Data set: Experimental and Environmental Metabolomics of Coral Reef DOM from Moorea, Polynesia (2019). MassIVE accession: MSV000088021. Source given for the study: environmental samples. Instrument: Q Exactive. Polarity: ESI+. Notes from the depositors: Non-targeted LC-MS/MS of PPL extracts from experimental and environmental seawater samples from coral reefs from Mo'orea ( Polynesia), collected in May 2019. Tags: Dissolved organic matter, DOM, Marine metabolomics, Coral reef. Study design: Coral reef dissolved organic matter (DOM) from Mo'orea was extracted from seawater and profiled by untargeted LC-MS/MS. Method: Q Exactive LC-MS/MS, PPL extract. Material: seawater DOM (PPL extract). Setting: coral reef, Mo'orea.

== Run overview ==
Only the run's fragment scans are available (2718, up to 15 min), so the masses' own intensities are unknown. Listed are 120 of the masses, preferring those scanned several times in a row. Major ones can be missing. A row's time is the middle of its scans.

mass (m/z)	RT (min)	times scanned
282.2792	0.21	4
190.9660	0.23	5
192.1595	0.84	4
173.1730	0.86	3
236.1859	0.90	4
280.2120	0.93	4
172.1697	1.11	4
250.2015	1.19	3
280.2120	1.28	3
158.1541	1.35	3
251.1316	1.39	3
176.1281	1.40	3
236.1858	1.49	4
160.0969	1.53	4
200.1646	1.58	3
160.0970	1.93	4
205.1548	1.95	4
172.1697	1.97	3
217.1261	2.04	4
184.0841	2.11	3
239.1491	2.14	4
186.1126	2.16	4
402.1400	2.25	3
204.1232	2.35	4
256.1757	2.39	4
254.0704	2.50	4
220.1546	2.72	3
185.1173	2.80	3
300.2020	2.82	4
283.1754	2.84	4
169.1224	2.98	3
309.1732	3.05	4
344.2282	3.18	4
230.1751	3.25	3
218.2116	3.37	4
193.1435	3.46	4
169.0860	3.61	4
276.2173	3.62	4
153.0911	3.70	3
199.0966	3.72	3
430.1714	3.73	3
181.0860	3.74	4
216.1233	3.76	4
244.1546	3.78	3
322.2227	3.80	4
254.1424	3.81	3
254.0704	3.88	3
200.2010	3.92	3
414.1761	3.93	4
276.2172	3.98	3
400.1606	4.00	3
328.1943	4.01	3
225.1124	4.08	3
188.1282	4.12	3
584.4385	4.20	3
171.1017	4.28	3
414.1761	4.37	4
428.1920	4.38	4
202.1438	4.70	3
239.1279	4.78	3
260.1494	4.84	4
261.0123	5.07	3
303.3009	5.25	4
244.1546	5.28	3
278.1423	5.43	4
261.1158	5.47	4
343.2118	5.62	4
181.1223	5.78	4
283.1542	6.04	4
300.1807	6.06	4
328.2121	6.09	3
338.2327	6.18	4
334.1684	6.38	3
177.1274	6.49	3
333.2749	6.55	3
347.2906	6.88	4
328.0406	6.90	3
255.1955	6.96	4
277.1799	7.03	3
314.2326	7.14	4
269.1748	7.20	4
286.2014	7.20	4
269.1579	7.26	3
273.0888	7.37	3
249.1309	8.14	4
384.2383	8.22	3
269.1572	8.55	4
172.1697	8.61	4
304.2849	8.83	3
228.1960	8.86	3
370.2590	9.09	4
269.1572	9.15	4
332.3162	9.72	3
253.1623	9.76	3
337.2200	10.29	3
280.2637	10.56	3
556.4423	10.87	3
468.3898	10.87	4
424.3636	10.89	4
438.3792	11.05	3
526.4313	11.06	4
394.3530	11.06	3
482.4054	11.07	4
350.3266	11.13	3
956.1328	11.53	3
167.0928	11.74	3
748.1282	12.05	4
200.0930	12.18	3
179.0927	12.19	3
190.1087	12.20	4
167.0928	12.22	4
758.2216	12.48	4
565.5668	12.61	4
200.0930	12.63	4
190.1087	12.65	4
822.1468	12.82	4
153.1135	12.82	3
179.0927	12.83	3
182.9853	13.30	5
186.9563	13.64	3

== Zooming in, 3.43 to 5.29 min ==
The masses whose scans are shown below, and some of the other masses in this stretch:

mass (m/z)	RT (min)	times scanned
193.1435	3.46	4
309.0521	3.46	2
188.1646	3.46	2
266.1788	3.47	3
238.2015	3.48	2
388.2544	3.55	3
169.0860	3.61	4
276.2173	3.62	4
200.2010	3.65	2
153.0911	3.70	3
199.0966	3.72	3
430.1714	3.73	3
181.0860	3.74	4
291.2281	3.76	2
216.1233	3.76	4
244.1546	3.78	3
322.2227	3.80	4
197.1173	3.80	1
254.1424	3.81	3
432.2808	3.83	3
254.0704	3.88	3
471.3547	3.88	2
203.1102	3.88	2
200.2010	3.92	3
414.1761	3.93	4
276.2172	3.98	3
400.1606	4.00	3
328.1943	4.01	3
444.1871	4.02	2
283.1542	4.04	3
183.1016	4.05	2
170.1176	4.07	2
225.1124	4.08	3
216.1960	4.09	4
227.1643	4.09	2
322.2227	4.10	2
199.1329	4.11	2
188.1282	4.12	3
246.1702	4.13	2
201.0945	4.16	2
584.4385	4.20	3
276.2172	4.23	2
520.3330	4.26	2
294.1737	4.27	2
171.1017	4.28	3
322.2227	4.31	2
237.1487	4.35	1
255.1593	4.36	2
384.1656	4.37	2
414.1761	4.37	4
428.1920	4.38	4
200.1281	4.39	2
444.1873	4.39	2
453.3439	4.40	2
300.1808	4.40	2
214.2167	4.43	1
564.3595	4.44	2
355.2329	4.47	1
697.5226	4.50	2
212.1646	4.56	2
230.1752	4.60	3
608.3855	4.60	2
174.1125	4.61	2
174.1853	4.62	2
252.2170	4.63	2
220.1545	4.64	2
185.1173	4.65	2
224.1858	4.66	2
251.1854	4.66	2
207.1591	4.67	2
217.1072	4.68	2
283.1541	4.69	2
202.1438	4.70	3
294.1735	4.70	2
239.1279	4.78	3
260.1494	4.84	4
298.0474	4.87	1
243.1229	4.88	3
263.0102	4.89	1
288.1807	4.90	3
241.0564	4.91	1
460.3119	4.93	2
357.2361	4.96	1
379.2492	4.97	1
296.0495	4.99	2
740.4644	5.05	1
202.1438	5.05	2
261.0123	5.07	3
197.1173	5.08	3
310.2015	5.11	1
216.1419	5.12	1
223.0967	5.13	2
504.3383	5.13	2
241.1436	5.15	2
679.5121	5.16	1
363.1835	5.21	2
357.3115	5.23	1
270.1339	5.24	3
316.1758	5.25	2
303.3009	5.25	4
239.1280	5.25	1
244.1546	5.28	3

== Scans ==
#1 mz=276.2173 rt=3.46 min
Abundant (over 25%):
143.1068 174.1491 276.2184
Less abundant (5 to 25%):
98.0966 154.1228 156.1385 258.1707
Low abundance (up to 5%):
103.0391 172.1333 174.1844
Best ion formula, uncertain: C14H30NO4+.
Peaks: 98.0966 = C6H12N+ loss of C8H18O4; 103.0391 = C4H7O3+ loss of C10H23NO; 143.1068 = C8H15O2+ loss of C6H15NO2; 156.1385 = C9H18NO+ loss of C5H12O3; 172.1333 = C9H18NO2+ loss of C5H12O2; 174.1491 = C9H20NO2+ loss of C5H10O2; 276.2184 = C14H30NO4+ (precursor)

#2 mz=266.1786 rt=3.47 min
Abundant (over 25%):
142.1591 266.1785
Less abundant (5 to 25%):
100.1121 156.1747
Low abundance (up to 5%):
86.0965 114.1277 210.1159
Ion C12H28NO3S+, likely [M+H]+ of C12H27NO3S; structure open.
Peaks: 86.0965 = C5H12N+ loss of C7H16O3S; 100.1121 = C6H14N+ loss of C6H14O3S; 142.1591 = C9H20N+ loss of C3H8O3S; 156.1747 = C10H22N+ loss of C2H6O3S; 210.1159 = C8H20NO3S+ loss of C4H8; 266.1785 = C12H28NO3S+ (precursor)

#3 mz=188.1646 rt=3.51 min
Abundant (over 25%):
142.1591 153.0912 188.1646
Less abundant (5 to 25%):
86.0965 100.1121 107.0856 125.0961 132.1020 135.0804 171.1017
Ion C10H22NO2+, likely [M+H]+ of C10H21NO2; structure open. Likely class: Carboxylic acids and derivatives.
Peaks: 86.0965 = C5H12N+ loss of C5H10O2; 100.1121 = C6H14N+ loss of C4H8O2; 107.0856 = C8H11+; 125.0961 = C8H13O+; 132.1020 = C6H14NO2+ loss of C4H8; 142.1591 = C9H20N+ loss of CH2O2; 188.1646 = C10H22NO2+ (precursor)
Possible structures for C10H21NO2 [M+H]+ (probability): 0.26 2-(dibutylamino)acetic acid, CCCCN(CCCC)CC(=O)O; 0.74 not listed

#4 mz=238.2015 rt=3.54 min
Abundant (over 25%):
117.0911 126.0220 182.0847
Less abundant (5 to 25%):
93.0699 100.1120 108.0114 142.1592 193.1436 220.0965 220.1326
Best ion formula, uncertain: C11H28NO4+. A better scan would help confirm this.

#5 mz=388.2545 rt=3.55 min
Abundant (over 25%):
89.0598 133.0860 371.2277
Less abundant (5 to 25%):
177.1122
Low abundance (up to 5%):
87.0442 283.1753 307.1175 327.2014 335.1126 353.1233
[M+NH4]+ of C16H34O9, probably Octaethylene glycol, OCCOCCOCCOCCOCCOCCOCCOCCO. Likely class: Organooxygen compounds.
Peaks: 89.0598 = C4H9O2+ (piece *CCOCCO); 133.0860 = C6H13O3+ (piece *CCOCCOCCO); 177.1122 = C8H17O4+ (piece *CCOCCOCCOCCO); 371.2277 = C16H35O9+ loss of NH3
Possible structures for C16H34O9 [M+NH4]+ (probability): 0.90 Octaethylene glycol, OCCOCCOCCOCCOCCOCCOCCOCCO; 0.10 not listed

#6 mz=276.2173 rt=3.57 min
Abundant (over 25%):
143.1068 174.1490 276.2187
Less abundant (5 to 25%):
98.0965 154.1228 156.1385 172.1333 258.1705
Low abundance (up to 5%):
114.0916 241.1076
Best ion formula, uncertain: C14H30NO4+.
Peaks: 98.0965 = C6H12N+ loss of C8H18O4; 114.0916 = C6H12NO+ loss of C8H18O3; 143.1068 = C8H15O2+ loss of C6H15NO2; 156.1385 = C9H18NO+ loss of C5H12O3; 172.1333 = C9H18NO2+ loss of C5H12O2; 174.1490 = C9H20NO2+ loss of C5H10O2; 276.2187 = C14H30NO4+ (precursor)

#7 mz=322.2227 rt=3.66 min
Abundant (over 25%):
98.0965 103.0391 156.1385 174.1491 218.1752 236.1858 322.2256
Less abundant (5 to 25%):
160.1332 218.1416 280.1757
Mass differences fit C3H6 to 280.1757. Candidate ion formulas, none certain: C15H32NO6+, score 0.80. Assuming C15H32NO6+: fragment formulas: 280.1757 C12H26NO6+, 236.1858 C11H26NO4+, 218.1752 C11H24NO3+, 174.1491 C9H20NO2+, 160.1332 C8H18NO2+, 156.1385 C9H18NO+, 103.0391 C4H7O3+. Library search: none.

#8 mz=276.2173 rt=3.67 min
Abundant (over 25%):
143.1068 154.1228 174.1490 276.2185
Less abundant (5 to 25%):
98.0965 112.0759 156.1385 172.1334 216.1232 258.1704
Best ion formula, uncertain: C14H30NO4+. A better scan would help confirm this.
Peaks: 98.0965 = C6H12N+ loss of C8H18O4; 112.0759 = C6H10NO+; 143.1068 = C8H15O2+ loss of C6H15NO2; 156.1385 = C9H18NO+ loss of C5H12O3; 172.1334 = C9H18NO2+ loss of C5H12O2; 174.1490 = C9H20NO2+ loss of C5H10O2; 276.2185 = C14H30NO4+ (precursor)

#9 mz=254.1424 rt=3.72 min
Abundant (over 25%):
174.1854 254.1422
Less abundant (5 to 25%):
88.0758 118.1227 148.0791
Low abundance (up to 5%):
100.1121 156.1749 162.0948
Best ion formula, uncertain: C10H24NO4S+.
Peaks: 88.0758 = C4H10NO+ loss of C6H14O3S; 100.1121 = C6H14N+ loss of C4H10O4S; 118.1227 = C6H16NO+ loss of C4H8O3S; 148.0791 = C6H14NOS+ loss of C4H10O3; 162.0948 = C7H16NOS+ loss of C3H8O3; 174.1854 = C10H24NO+ loss of SO3; 254.1422 = C10H24NO4S+ (precursor)
Possible structures for C10H23NO4S [M+H]+ (probability): 0.14 2-(dibutylamino)ethyl hydrogen sulfate, CCCCN(CCCC)CCOS(=O)(=O)O (in silico); 0.86 not listed

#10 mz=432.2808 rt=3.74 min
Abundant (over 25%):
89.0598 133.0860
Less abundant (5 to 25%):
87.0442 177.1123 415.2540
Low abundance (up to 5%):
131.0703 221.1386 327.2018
[M+NH4]+ of C18H38O10, probably Nonaethylene glycol, OCCOCCOCCOCCOCCOCCOCCOCCOCCO. Likely class: Organooxygen compounds.
Peaks: 87.0442 = C4H7O2+; 89.0598 = C4H9O2+ (piece *CCOCCO); 133.0860 = C6H13O3+ (piece *CCOCCOCCO); 177.1123 = C8H17O4+ (piece *CCOCCOCCOCCO); 415.2540 = C18H39O10+ loss of NH3
Possible structures for C18H38O10 [M+NH4]+ (probability): 0.88 Nonaethylene glycol, OCCOCCOCCOCCOCCOCCOCCOCCOCCO; 0.12 not listed

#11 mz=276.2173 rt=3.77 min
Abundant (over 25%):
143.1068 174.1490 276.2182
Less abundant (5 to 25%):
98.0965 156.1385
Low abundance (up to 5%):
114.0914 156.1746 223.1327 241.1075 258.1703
Best ion formula, uncertain: C14H30NO4+.
Peaks: 98.0965 = C6H12N+ loss of C8H18O4; 143.1068 = C8H15O2+ loss of C6H15NO2; 156.1385 = C9H18NO+ loss of C5H12O3; 156.1746 = C10H22N+ loss of C4H8O4; 174.1490 = C9H20NO2+ loss of C5H10O2; 276.2182 = C14H30NO4+ (precursor)

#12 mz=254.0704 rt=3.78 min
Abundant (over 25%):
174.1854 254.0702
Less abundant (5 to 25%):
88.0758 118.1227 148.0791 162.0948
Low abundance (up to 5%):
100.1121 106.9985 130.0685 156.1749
Fragments with one fitting formula: 118.1227 C6H16NO+, 88.0758 C4H10NO+. Formula: undetermined. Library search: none.

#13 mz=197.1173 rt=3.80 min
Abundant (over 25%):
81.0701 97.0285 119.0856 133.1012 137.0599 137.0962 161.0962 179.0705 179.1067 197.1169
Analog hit: 5-(6-Methyl-6-hydroxyheptyl)furan-2(5H)-one | CC(C)(O)CCCCCC1C=CC(=O)O1 | [M+H-H2O]+ | delta +1.9793 | +O -CH2. 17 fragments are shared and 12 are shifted. Ion formula C11H17O3+. The formula is firmer than the structure.
Peaks: 81.0701 = C6H9+ loss of C5H8O3; 97.0285 = C5H5O2+ loss of C6H12O; 119.0856 = C9H11+ loss of C2H6O3; 133.1012 = C10H13+ loss of CH2O2 + H2O; 137.0599 = C8H9O2+ loss of C3H8O; 137.0962 = C9H13O+ loss of C2H4O2; 161.0962 = C11H13O+ loss of 2 H2O; 179.1067 = C11H15O2+ loss of H2O; 197.1169 = C11H17O3+ (precursor)

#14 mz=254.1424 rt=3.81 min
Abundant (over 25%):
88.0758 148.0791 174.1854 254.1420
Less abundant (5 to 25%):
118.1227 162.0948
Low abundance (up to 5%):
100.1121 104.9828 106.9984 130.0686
Mass differences fit SO3 to 174.1854. Candidate ion formulas, none certain: C10H24NO4S+, score 0.87. Assuming C10H24NO4S+: fragments: 174.1854 C10H24NO+, 162.0948 C7H16NOS+, 148.0791 C6H14NOS+, 130.0686 C6H12NS+, 118.1227 C6H16NO+, 100.1121 C6H14N+, 88.0758 C4H10NO+. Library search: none.

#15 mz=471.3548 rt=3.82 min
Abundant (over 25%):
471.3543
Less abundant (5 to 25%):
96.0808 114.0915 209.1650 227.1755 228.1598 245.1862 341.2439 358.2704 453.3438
Tentatively NCCCCCC(=O)NCCCCCC(=O)NCCCCCC(=O)NCCCCCC(=O)O (C24H46N4O5, [M+H]+). Likely class: Fatty Acyls.
Peaks: 96.0808 = C6H10N+; 114.0915 = C6H12NO+; 209.1650 = C12H21N2O+; 227.1755 = C12H23N2O2+; 228.1598 = C12H22NO3+; 245.1862 = C12H25N2O3+; 341.2439 = C18H33N2O4+ loss of C6H14N2O; 358.2704 = C18H36N3O4+ loss of C6H11NO; 453.3438 = C24H45N4O4+ loss of H2O; 471.3543 = C24H47N4O5+ (precursor)
Possible structures for C24H46N4O5 [M+H]+ (probability): 0.59 NCCCCCC(=O)NCCCCCC(=O)NCCCCCC(=O)NCCCCCC(=O)O; 0.41 not listed

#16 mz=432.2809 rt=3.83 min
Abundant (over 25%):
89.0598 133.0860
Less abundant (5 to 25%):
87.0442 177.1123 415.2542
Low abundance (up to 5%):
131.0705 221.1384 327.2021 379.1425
[M+NH4]+ of C18H38O10, probably Nonaethylene glycol, OCCOCCOCCOCCOCCOCCOCCOCCOCCO. Likely class: Organooxygen compounds.
Peaks: 87.0442 = C4H7O2+; 89.0598 = C4H9O2+ (piece *CCOCCO); 133.0860 = C6H13O3+ (piece *CCOCCOCCO); 177.1123 = C8H17O4+ (piece *CCOCCOCCOCCO); 415.2542 = C18H39O10+ loss of NH3
Possible structures for C18H38O10 [M+NH4]+ (probability): 0.88 Nonaethylene glycol, OCCOCCOCCOCCOCCOCCOCCOCCOCCO; 0.12 not listed

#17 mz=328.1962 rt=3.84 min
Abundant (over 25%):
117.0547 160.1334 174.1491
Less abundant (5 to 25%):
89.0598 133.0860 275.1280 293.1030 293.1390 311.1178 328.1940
Best ion formula, uncertain: C13H30NO8+. A better scan would help confirm this.
Peaks: 89.0598 = C4H9O2+; 117.0547 = C5H9O3+; 133.0860 = C6H13O3+ loss of C7H17NO5; 160.1334 = C8H18NO2+ loss of C5H12O6; 174.1491 = C9H20NO2+ loss of C4H10O6; 328.1940 = C13H30NO8+ (precursor)

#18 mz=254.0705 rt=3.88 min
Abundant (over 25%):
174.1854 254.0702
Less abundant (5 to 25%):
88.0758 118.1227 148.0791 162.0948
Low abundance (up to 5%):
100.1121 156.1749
Fragments with one fitting formula: 118.1227 C6H16NO+, 88.0758 C4H10NO+. Formula: undetermined. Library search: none.

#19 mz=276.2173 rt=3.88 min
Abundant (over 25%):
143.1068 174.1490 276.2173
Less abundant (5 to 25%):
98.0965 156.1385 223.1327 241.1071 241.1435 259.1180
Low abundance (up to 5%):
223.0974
Best ion formula, uncertain: C14H30NO4+.
Peaks: 98.0965 = C6H12N+ loss of C8H18O4; 143.1068 = C8H15O2+ loss of C6H15NO2; 156.1385 = C9H18NO+ loss of C5H12O3; 174.1490 = C9H20NO2+ loss of C5H10O2; 276.2173 = C14H30NO4+ (precursor)

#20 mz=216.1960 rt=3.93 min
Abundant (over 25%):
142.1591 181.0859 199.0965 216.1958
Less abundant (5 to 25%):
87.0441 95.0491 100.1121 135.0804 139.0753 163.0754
Best ion formula, uncertain: C12H26NO2+.

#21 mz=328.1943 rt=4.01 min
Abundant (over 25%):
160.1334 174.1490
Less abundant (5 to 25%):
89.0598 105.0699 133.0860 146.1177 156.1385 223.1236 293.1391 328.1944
Candidate ion formulas, none certain: C17H30NO3S+, score 0.64. The first would be C17H29NO3S as [M+H]+. Assuming C17H30NO3S+: assigned ions: 174.1490 C9H20NO2+, 160.1334 C8H18NO2+, 156.1385 C9H18NO+, 146.1177 C7H16NO2+, 105.0699 C8H9+. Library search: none.

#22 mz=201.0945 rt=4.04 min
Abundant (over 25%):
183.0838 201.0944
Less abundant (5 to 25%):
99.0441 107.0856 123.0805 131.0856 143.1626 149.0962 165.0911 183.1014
Ion formula C10H17O2S+; adduct and structure open.
Peaks: 99.0441 = C5H7O2+ loss of C5H10S; 107.0856 = C8H11+ loss of C2H6O2S; 131.0856 = C10H11+; 149.0962 = C10H13O+; 165.0911 = C10H13O2+; 183.0838 = C10H15OS+ loss of H2O; 201.0944 = C10H17O2S+ (precursor)

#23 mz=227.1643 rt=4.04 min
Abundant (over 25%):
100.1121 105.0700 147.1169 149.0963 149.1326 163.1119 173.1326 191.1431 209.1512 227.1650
Ion C13H23O3+, likely [M+H]+ of C13H22O3; structure open.
Peaks: 105.0700 = C8H9+; 147.1169 = C11H15+; 149.0963 = C10H13O+; 149.1326 = C11H17+ loss of C2H6O3; 163.1119 = C11H15O+; 173.1326 = C13H17+ loss of 3 H2O; 191.1431 = C13H19O+ loss of 2 H2O; 227.1650 = C13H23O3+ (precursor)

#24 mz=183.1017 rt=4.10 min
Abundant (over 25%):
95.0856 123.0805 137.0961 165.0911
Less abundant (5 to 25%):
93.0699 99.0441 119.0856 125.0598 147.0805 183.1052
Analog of FA 9:2; mass difference +27.9949, +CO. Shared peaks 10, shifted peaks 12. Likely C10H14O3, observed as [M+H]+. Treat the relationship as a lead only.
Peaks: 93.0699 = C7H9+ loss of C3H6O3; 95.0856 = C7H11+ loss of C3H4O3; 99.0441 = C5H7O2+ loss of C5H8O; 119.0856 = C9H11+ loss of CH2O2 + H2O; 125.0598 = C7H9O2+ loss of C3H6O; 137.0961 = C9H13O+ loss of CH2O2; 147.0805 = C10H11O+ loss of 2 H2O; 165.0911 = C10H13O2+ loss of H2O

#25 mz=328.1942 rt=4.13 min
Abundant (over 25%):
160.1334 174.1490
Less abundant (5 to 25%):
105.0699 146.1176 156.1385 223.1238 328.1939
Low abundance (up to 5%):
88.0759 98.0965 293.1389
Candidate ion formulas, none certain: C17H30NO3S+, score 0.67. The first would be C17H29NO3S as [M+H]+. Assuming C17H30NO3S+: peaks explained: 174.1490 C9H20NO2+, 160.1334 C8H18NO2+, 156.1385 C9H18NO+, 146.1176 C7H16NO2+, 105.0699 C8H9+, 98.0965 C6H12N+. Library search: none.

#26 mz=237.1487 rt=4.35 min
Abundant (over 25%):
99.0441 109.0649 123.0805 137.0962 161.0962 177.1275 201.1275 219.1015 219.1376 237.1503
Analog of Isopetasol (CC(C)=C1CC2(C)C(=CC1=O)CCC(O)C2C); mass difference +1.9793, +O -CH2. 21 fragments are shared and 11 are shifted. Formula C14H20O3, [M+H]+. Treat the relationship as a lead only.
Peaks: 99.0441 = C5H7O2+ loss of C9H14O; 109.0649 = C7H9O+ loss of C7H12O2; 137.0962 = C9H13O+ loss of C5H8O2; 161.0962 = C11H13O+ loss of C3H8O2; 177.1275 = C12H17O+ loss of C2H4O2; 201.1275 = C14H17O+ loss of 2 H2O; 219.1376 = C14H19O2+ loss of H2O; 237.1503 = C14H21O3+ (precursor)

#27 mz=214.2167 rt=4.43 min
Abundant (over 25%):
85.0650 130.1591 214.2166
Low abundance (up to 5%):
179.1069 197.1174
Ion formula C13H28NO+; adduct and structure open.
Peaks: 85.0650 = C5H9O+ loss of C8H19N; 130.1591 = C8H20N+ loss of C5H8O; 214.2166 = C13H28NO+ (precursor)

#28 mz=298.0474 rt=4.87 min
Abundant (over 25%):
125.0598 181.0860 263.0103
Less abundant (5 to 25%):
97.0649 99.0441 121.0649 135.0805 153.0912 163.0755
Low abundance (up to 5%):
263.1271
Mass differences fit H2O + NH3 to 263.0103. Fragments with one fitting formula: 135.0805 C9H11O+, 125.0598 C7H9O2+, 121.0649 C8H9O+, 99.0441 C5H7O2+, 97.0649 C6H9O+. Candidate ion formulas, none certain: C13H13ClNO5+, score 0.19. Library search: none.

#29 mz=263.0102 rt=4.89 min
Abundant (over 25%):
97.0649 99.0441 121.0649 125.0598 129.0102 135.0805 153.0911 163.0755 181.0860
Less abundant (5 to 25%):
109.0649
Formula: undetermined. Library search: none.

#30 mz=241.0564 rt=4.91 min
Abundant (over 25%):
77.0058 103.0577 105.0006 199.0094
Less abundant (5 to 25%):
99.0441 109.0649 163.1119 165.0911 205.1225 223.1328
Mass differences fit C3H6 to 199.0094. Candidate ion formulas, none certain: C8H17O4S2+, score 0.50. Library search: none.

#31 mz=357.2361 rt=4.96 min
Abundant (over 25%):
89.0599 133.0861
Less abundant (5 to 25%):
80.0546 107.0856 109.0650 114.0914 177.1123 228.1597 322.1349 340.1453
Fragments with one fitting formula: 133.0861 C6H13O3+, 114.0914 C6H12NO+, 109.0650 C7H9O+, 107.0856 C8H11+, 89.0599 C4H9O2+. Often a marker: 133.0861 (polyethylene glycol unit), 89.0599 (polyethylene glycol unit); isomers are possible. Formula: undetermined. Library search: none.

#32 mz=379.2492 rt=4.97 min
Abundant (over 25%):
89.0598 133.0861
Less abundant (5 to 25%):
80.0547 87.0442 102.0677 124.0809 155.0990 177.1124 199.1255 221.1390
Best ion formula, uncertain: C22H35O5+.
Peaks: 87.0442 = C4H7O2+

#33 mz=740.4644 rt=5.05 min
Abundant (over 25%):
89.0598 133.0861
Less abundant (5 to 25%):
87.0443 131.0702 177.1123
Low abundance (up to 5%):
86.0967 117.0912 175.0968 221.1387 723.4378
[M+NH4]+ of C32H66O17, probably HO-PEG16-OH, OCCOCCOCCOCCOCCOCCOCCOCCOCCOCCOCCOCCOCCOCCOCCOCCO. Likely class: Organooxygen compounds.
Peaks: 87.0443 = C4H7O2+; 89.0598 = C4H9O2+ (piece *CCOCCO); 131.0702 = C6H11O3+; 133.0861 = C6H13O3+ (piece *CCOCCOCCO); 177.1123 = C8H17O4+ (piece *CCOCCOCCOCCO)
Possible structures for C32H66O17 [M+NH4]+ (probability): 0.84 HO-PEG16-OH, OCCOCCOCCOCCOCCOCCOCCOCCOCCOCCOCCOCCOCCOCCOCCOCCO; 0.16 not listed

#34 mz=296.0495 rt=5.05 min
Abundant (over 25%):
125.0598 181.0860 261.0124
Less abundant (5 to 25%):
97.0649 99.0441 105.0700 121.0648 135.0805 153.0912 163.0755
Mass differences fit H2O + NH3 to 261.0124. Fragments with one fitting formula: 99.0441 C5H7O2+. Formula: undetermined. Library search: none.

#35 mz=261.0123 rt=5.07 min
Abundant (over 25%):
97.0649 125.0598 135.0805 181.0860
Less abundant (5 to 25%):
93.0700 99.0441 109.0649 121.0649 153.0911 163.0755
Ion formula C10H14BrO3+; adduct and structure open.
Peaks: 93.0700 = C7H9+ loss of C3H5BrO3; 97.0649 = C6H9O+ loss of C4H5BrO2; 99.0441 = C5H7O2+ loss of C5H7BrO; 109.0649 = C7H9O+ loss of C3H5BrO2; 121.0649 = C8H9O+ loss of C2H5BrO2; 125.0598 = C7H9O2+ loss of C3H5BrO; 135.0805 = C9H11O+ loss of CH3BrO2; 153.0911 = C9H13O2+ loss of CHBrO; 163.0755 = C10H11O2+; 181.0860 = C10H13O3+ loss of HBr

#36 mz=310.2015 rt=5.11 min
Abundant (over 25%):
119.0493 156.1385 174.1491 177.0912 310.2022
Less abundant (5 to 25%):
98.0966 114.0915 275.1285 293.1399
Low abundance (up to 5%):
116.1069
Best ion formula, uncertain: C17H28NO4+.
Peaks: 98.0966 = C6H12N+; 114.0915 = C6H12NO+ loss of C11H16O3; 116.1069 = C6H14NO+ loss of C11H14O3; 119.0493 = C8H7O+ loss of C9H21NO3; 156.1385 = C9H18NO+ loss of C8H10O3; 174.1491 = C9H20NO2+ loss of C8H8O2; 177.0912 = C11H13O2+ loss of C6H15NO2; 310.2022 = C17H28NO4+ (precursor)

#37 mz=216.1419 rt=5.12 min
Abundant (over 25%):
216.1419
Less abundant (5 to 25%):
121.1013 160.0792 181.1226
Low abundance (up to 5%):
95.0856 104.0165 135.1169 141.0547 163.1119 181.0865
Mass differences fit C4H8 to 160.0792. Fragments with one fitting formula: 95.0856 C7H11+. Formula: undetermined. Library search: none.

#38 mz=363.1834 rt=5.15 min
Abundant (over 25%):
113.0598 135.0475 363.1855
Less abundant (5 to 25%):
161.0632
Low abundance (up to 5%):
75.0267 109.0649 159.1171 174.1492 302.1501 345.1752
Fragments with one fitting formula: 113.0598 C6H9O2+. Candidate ion formulas, none certain: C17H31O6S+, score 0.21. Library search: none.

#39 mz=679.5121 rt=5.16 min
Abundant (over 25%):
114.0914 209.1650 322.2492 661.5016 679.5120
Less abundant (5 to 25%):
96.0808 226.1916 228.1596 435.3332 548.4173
Best ion formula, uncertain: C36H67N6O6+. A better scan would help confirm this.
Peaks: 96.0808 = C6H10N+; 114.0914 = C6H12NO+; 209.1650 = C12H21N2O+; 226.1916 = C12H24N3O+; 228.1596 = C12H22NO3+; 322.2492 = C18H32N3O2+; 435.3332 = C24H43N4O3+; 548.4173 = C30H54N5O4+ loss of C6H13NO2; 661.5016 = C36H65N6O5+ loss of H2O; 679.5120 = C36H67N6O6+ (precursor)

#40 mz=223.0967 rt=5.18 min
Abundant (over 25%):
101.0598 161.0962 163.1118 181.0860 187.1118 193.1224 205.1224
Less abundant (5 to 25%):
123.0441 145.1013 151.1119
Ion C12H15O4+, likely [M+H]+ of C12H14O4; structure open.
Peaks: 101.0598 = C5H9O2+ loss of C7H6O2; 123.0441 = C7H7O2+ loss of C5H8O2; 145.1013 = C11H13+ loss of CH2O4; 151.1119 = C10H15O+ loss of C2O3; 161.0962 = C11H13O+ loss of CH2O3; 181.0860 = C10H13O3+ loss of C2H2O

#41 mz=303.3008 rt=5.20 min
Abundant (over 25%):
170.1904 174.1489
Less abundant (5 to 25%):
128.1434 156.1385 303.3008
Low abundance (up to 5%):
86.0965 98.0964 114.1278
Ion C17H39N2O2+, likely [M+H]+ of C17H38N2O2; structure open. Likely class: Organonitrogen compounds.
Peaks: 128.1434 = C8H18N+ loss of C9H21NO2; 156.1385 = C9H18NO+; 170.1904 = C11H24N+ loss of C6H15NO2; 174.1489 = C9H20NO2+ loss of C8H19N; 303.3008 = C17H39N2O2+ (precursor)
Possible structures for C17H38N2O2 [M+H]+ (probability): 0.11 CCCCN(CCCC)CC(C)N(CC(C)O)CC(C)O; 0.03 CCCCN(CCCC)C(C)CN(CC(C)O)CC(C)O; 0.03 CCCCN(CCCC)C(CC)N(CC(C)O)CC(C)O (in silico); 0.03 CCCCN(CCCC)CCCN(CC(C)O)CC(C)O; 0.80 not listed

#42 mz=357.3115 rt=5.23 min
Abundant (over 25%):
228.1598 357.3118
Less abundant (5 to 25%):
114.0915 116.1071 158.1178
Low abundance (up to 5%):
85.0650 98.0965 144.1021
Best ion formula, uncertain: C20H41N2O3+.
Peaks: 114.0915 = C6H12NO+; 116.1071 = C6H14NO+; 158.1178 = C8H16NO2+ loss of C12H25NO; 228.1598 = C12H22NO3+ loss of C8H19N; 357.3118 = C20H41N2O3+ (precursor)

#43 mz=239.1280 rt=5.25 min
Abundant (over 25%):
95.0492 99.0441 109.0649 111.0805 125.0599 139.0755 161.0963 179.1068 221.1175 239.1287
Ion formula C13H19O4+; adduct and structure open. A better scan would help confirm this.
Peaks: 95.0492 = C6H7O+ loss of C7H12O3; 99.0441 = C5H7O2+ loss of C8H12O2; 109.0649 = C7H9O+ loss of C6H10O3; 111.0805 = C7H11O+ loss of C6H8O3; 125.0599 = C7H9O2+ loss of C6H10O2; 139.0755 = C8H11O2+ loss of C5H8O2; 161.0963 = C11H13O+ loss of C2H6O3; 179.1068 = C11H15O2+ loss of C2H4O2; 221.1175 = C13H17O3+ loss of H2O; 239.1287 = C13H19O4+ (precursor)

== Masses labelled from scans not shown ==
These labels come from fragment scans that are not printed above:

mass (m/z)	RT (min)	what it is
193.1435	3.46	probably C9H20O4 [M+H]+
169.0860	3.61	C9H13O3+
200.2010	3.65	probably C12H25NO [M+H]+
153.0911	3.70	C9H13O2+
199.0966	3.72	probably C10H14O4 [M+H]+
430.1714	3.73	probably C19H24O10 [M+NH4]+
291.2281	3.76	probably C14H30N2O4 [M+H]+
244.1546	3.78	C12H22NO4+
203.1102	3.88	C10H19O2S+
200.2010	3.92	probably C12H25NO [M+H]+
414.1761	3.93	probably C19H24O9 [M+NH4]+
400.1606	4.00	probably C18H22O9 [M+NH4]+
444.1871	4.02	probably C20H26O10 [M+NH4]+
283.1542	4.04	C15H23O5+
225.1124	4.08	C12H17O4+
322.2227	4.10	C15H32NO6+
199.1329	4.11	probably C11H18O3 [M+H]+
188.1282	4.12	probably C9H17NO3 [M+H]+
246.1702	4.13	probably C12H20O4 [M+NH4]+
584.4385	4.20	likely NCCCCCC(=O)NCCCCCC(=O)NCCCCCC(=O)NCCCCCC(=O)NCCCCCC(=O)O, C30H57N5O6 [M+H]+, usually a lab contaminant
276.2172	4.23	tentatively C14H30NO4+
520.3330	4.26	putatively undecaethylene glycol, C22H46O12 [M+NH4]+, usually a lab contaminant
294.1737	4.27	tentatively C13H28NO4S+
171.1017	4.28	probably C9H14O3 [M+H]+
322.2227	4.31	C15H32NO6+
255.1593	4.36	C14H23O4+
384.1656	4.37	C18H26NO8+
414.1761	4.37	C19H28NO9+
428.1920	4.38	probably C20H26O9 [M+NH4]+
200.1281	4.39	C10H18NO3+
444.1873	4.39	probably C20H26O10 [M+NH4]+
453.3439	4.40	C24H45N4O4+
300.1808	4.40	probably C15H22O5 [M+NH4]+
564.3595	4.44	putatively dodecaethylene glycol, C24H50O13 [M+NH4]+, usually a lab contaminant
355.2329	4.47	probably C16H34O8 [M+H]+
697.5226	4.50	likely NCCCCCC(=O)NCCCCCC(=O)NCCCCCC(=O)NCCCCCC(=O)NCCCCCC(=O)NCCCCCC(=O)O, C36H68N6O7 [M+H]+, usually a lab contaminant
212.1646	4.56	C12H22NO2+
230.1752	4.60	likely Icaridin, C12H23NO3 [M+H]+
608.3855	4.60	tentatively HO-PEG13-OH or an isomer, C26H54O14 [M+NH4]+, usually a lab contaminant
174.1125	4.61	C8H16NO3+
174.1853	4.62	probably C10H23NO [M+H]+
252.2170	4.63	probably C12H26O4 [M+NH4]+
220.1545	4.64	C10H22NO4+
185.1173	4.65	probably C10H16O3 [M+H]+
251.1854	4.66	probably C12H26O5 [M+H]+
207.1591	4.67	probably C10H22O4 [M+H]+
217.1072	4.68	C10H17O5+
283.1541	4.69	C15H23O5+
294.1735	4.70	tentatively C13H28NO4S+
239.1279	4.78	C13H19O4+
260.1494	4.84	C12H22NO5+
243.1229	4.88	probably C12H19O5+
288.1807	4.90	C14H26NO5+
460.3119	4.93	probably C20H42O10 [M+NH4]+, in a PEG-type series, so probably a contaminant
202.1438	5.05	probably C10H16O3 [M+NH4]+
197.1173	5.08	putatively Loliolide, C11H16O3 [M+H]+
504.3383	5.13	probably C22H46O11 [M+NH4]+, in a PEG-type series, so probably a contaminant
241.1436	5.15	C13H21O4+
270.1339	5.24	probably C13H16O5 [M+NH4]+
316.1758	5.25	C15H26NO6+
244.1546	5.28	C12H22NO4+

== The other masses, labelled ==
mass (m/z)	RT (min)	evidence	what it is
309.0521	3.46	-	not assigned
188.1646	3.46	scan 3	probably C10H21NO2 [M+H]+
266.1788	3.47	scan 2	probably C12H27NO3S [M+H]+
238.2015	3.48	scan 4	tentatively C11H28NO4+
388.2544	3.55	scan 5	likely Octaethylene glycol, C16H34O9 [M+NH4]+, usually a lab contaminant
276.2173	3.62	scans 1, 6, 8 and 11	tentatively C14H30NO4+
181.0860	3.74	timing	probably [M+H-H2O]+ of the molecule that gives 199.0966 (C10H14O4)
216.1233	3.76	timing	probably [M+NH4]+ of the molecule that gives 199.0966 (C10H14O4)
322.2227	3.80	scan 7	not assigned
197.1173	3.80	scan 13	C11H17O3+
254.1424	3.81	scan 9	tentatively C10H24NO4S+
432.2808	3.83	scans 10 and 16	likely Nonaethylene glycol, C18H38O10 [M+NH4]+, usually a lab contaminant
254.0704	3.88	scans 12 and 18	not assigned
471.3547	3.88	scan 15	tentatively NCCCCCC(=O)NCCCCCC(=O)NCCCCCC(=O)NCCCCCC(=O)O, C24H46N4O5 [M+H]+, usually a lab contaminant
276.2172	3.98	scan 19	tentatively C14H30NO4+
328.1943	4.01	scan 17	tentatively C13H30NO8+
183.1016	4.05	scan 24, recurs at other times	probably C10H14O3 [M+H]+ (perhaps background, or a peak's tail)
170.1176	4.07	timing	probably [M+H-H2O]+ of the molecule that gives 188.1282 (C9H17NO3)
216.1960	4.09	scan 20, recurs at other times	tentatively C12H26NO2+ (perhaps background, or a peak's tail)
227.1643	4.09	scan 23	probably C13H22O3 [M+H]+
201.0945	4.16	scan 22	C10H17O2S+
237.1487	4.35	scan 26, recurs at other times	probably C14H20O3 [M+H]+ (perhaps background, or a peak's tail)
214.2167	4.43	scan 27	C13H28NO+
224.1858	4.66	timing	probably [M+NH4]+ of the molecule that gives 207.1591 (C10H22O4)
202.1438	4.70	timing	probably [M+NH4]+ of the molecule that gives 185.1173 (C10H16O3)
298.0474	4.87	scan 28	not assigned
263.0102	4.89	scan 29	not assigned
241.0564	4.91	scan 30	not assigned
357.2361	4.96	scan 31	not assigned
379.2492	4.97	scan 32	tentatively C22H35O5+
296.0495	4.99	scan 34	not assigned
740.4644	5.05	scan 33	likely HO-PEG16-OH, C32H66O17 [M+NH4]+, usually a lab contaminant
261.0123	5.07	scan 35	C10H14BrO3+
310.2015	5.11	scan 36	tentatively C17H28NO4+
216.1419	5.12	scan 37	not assigned
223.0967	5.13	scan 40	probably C12H14O4 [M+H]+
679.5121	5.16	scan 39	tentatively C36H67N6O6+
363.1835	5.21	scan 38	not assigned
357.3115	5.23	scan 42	tentatively C20H41N2O3+
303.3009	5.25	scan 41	probably C17H38N2O2 [M+H]+
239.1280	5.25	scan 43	probably C13H19O4+

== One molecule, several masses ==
- At 3.72 min, 3 masses probably come from one molecule, C10H14O4: 199.0966 [M+H]+, 216.1233 [M+NH4]+ and 181.0860 [M+H-H2O]+.
- At 4.12 min, 2 masses probably come from one molecule, C9H17NO3: 188.1282 [M+H]+ and 170.1176 [M+H-H2O]+.
- At 4.65 min, 2 masses probably come from one molecule, C10H16O3: 185.1173 [M+H]+ and 202.1438 [M+NH4]+.
- At 4.67 min, 2 masses probably come from one molecule, C10H22O4: 207.1591 [M+H]+ and 224.1858 [M+NH4]+.